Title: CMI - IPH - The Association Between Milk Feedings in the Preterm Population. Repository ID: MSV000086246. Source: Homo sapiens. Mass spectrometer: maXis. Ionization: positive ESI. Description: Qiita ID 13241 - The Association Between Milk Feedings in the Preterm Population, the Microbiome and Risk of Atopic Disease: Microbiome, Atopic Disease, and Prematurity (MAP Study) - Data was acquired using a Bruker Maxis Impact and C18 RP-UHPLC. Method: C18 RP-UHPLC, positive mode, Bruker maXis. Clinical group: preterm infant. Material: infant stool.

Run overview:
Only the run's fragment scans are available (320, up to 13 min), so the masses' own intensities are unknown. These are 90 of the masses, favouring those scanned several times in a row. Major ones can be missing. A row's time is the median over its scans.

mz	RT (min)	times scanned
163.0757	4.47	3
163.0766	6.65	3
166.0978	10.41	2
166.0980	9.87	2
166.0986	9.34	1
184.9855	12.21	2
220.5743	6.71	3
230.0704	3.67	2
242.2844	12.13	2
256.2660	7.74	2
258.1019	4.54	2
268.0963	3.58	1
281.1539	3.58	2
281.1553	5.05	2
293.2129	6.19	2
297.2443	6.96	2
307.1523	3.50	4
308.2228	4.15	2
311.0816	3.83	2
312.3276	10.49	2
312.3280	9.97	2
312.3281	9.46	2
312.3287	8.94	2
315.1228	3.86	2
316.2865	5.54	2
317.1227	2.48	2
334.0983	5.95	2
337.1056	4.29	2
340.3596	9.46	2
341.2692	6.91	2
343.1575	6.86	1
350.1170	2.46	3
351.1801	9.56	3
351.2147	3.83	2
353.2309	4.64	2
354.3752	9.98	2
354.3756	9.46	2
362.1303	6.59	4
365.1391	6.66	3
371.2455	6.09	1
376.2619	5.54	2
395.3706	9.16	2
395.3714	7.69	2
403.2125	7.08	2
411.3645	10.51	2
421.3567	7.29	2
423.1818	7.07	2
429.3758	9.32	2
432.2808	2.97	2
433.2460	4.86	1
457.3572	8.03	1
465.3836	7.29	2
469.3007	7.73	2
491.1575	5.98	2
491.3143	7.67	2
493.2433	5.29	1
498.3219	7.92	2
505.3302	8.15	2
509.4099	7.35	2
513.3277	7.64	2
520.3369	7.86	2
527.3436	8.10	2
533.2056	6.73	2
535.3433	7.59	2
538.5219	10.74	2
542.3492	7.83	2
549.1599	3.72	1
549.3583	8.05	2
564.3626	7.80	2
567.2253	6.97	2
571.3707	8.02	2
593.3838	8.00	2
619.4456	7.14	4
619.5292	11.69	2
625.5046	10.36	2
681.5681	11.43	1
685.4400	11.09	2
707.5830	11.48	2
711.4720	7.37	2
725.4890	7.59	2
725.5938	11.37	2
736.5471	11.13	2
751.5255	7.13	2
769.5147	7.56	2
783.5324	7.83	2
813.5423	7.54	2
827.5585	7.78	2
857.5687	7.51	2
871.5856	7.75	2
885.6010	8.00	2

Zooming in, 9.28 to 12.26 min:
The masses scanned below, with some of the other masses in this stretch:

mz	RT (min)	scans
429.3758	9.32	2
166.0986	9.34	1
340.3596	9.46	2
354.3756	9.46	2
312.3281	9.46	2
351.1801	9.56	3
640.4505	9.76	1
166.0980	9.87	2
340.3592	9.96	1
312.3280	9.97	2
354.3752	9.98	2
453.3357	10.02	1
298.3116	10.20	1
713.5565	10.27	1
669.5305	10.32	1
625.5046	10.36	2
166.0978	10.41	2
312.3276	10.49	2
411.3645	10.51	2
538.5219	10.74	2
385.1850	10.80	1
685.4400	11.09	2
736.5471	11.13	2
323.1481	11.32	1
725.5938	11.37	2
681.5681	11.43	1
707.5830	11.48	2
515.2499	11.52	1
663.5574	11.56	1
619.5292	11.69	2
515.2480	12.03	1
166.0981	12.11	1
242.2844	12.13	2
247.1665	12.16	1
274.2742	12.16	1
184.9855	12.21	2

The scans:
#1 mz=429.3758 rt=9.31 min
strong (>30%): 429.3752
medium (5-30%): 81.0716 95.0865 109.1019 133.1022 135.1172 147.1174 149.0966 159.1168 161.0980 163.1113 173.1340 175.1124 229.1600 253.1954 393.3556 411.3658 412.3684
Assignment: Composition C29H49O2+; not identified further. Class: Steroids and steroid derivatives.
Peak assignments: m/z 95.0865 C7H11+ | m/z 109.1019 C8H13+ | m/z 133.1022 C10H13+ | m/z 135.1172 C10H15+ | m/z 147.1174 C11H15+ | m/z 149.0966 C10H13O+ | m/z 159.1168 C12H15+ | m/z 163.1113 C11H15O+ | m/z 175.1124 C12H15O+ | m/z 229.1600 C16H21O+ | m/z 429.3752 C29H49O2+ (precursor)

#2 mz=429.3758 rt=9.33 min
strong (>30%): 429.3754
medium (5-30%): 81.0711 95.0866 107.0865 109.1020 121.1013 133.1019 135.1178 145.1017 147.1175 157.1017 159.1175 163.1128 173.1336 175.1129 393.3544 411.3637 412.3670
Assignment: [M+H]+ of C29H48O2; a weak lead is CCC(CCC(C)C1CCC2C3C(=O)C=C4CC(O)CCC4(C)C3CCC12C)C(C)C or something close to it. Class: Steroids and steroid derivatives.
Peak assignments: m/z 95.0866 C7H11+ | m/z 107.0865 C8H11+ | m/z 109.1020 C8H13+ | m/z 121.1013 C9H13+ | m/z 133.1019 C10H13+ | m/z 135.1178 C10H15+ | m/z 145.1017 C11H13+ | m/z 147.1175 C11H15+ | m/z 157.1017 C12H13+ | m/z 159.1175 C12H15+ | m/z 163.1128 C11H15O+ | m/z 173.1336 C13H17+ | m/z 175.1129 C12H15O+ | m/z 393.3544 C29H45+ | m/z 411.3637 C29H47O+ | m/z 429.3754 C29H49O2+ (precursor)
Candidates for C29H48O2 [M+H]+, with the chance of each: 0.24 CCC(CCC(C)C1CCC2C3C(=O)C=C4CC(O)CCC4(C)C3CCC12C)C(C)C | 0.10 6alpha-hydroxystigmast-4-en-3-one, CCC(CCC(C)C1CCC2C3CC(O)C4=CC(=O)CCC4(C)C3CCC12C)C(C)C | 0.05 CCC(CCC(C)C1CCC2C3C(C=O)=C4CC(O)CCC4(C)C3CCC12C)C(C)C | 0.61 other

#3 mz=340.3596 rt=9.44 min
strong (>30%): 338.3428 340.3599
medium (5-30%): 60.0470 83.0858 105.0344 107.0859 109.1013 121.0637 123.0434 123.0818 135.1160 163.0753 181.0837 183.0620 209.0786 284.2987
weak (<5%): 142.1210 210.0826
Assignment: Tentative composition C22H46NO+. This scan alone may not settle the call.

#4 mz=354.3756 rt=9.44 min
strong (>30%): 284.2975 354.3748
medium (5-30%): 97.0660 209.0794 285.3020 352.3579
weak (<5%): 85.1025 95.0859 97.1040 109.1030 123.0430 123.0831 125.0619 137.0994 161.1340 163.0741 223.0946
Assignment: Composition C23H48NO+; not identified further. This scan alone may not settle the call.

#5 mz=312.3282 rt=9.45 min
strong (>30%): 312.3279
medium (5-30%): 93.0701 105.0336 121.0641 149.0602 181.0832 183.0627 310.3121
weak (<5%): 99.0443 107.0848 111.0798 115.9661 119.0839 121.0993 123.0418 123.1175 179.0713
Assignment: Tentative composition C20H42NO+.

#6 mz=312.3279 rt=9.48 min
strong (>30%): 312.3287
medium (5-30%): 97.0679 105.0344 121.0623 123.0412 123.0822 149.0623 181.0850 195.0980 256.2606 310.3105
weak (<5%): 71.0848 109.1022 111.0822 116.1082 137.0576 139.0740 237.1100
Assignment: Tentative composition C20H42NO+. This scan alone may not settle the call.

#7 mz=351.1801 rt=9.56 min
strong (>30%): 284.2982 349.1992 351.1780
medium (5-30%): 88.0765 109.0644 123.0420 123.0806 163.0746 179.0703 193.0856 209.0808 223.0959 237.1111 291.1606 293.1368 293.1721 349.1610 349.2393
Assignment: Tentative composition C17H28NaO6+. The call may need more than this one scan.

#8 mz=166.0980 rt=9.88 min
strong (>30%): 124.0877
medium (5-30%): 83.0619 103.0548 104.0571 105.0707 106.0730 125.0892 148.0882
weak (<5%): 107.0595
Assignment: Tentative composition C8H12N3O+.
Peak assignments: m/z 107.0595 C6H7N2+ | m/z 124.0877 C6H10N3+

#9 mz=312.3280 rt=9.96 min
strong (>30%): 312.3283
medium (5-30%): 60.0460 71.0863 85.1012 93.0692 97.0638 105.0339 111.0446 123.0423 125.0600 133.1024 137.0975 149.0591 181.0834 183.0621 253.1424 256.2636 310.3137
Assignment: Tentative composition C20H42NO+. This scan alone may not settle the call.

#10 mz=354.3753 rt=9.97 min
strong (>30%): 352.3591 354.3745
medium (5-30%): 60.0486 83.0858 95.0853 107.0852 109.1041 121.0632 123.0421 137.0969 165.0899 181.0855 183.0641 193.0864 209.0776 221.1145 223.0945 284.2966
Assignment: Composition C23H48NO+; not identified further.

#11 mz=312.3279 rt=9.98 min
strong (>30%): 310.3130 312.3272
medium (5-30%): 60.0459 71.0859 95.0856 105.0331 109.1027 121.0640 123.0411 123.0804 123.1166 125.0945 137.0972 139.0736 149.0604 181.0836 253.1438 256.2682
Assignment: Tentative composition C20H42NO+.

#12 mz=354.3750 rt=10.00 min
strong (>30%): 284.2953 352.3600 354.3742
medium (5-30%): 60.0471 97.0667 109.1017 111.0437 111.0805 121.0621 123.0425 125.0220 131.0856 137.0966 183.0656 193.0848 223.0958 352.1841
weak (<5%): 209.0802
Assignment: Tentative composition C23H48NO+.

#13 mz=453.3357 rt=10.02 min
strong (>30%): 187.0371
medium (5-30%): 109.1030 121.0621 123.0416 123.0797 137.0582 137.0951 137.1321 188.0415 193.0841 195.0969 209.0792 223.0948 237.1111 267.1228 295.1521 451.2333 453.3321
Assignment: Tentative composition C30H45O3+. This scan alone may not settle the call. Much of the strong signal is not assigned to this ion.

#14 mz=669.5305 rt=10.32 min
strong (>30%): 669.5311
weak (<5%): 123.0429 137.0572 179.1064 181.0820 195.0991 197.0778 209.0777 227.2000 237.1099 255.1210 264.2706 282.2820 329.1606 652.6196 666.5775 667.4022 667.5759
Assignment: Not annotated.

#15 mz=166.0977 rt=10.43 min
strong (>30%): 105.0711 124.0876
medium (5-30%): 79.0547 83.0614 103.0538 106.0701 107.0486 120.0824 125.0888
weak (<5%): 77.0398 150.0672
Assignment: Tentative composition C8H12N3O+.
Peak assignments: m/z 79.0547 C6H7+ | m/z 83.0614 C4H7N2+ | m/z 107.0486 C7H7O+ | m/z 124.0876 C6H10N3+ | m/z 150.0672 C7H8N3O+

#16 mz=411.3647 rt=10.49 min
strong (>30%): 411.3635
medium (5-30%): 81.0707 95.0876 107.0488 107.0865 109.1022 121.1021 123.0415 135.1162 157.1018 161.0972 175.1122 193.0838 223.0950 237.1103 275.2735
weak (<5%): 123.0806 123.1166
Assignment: Tentative composition C29H47O+. This scan alone may not settle the call.
Peak assignments: m/z 81.0707 C6H9+ | m/z 107.0488 C7H7O+ | m/z 107.0865 C8H11+ | m/z 109.1022 C8H13+ | m/z 121.1021 C9H13+ | m/z 123.0806 C8H11O+ | m/z 123.1166 C9H15+ | m/z 135.1162 C10H15+ | m/z 157.1018 C12H13+ | m/z 161.0972 C11H13O+ | m/z 175.1122 C12H15O+ | m/z 275.2735 C20H35+ | m/z 411.3635 C29H47O+ (precursor)

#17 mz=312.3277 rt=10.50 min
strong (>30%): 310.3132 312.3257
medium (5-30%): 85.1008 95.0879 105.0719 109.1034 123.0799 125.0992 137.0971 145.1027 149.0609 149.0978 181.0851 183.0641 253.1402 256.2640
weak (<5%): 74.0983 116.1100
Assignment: Tentative composition C20H42NO+. This scan alone may not settle the call.

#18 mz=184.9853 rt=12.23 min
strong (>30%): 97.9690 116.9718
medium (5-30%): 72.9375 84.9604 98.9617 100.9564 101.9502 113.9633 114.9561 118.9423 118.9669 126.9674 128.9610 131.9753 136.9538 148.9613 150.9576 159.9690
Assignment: Likely inorganic or metal-containing ion.

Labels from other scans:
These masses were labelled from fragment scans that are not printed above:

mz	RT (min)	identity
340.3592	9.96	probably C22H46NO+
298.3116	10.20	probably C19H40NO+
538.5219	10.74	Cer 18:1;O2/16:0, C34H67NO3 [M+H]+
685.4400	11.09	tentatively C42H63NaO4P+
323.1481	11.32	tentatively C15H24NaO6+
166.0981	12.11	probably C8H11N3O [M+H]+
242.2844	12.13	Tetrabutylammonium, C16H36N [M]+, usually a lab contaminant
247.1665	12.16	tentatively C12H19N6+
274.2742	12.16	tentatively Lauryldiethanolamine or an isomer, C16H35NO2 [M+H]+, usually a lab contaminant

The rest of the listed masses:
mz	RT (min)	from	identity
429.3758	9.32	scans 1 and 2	tentatively CCC(CCC(C)C1CCC2C3C(=O)C=C4CC(O)CCC4(C)C3CCC12C)C(C)C or an isomer, C29H48O2 [M+H]+
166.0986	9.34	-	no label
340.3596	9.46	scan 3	tentatively C22H46NO+
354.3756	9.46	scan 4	probably C23H48NO+
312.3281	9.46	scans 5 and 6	tentatively C20H42NO+
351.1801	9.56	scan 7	tentatively C17H28NaO6+
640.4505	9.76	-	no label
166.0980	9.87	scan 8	tentatively C8H12N3O+
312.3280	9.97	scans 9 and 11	tentatively C20H42NO+
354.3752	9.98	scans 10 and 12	probably C23H48NO+
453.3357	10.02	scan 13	tentatively C30H45O3+ (the spectrum may be mixed)
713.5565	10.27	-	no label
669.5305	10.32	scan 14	no label
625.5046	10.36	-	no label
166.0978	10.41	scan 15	tentatively C8H12N3O+
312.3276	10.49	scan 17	tentatively C20H42NO+
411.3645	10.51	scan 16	tentatively C29H47O+
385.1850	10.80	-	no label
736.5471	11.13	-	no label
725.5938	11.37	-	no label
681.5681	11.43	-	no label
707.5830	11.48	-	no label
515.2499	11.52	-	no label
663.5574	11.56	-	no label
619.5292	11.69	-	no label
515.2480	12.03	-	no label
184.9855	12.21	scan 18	probably an inorganic or metal-containing ion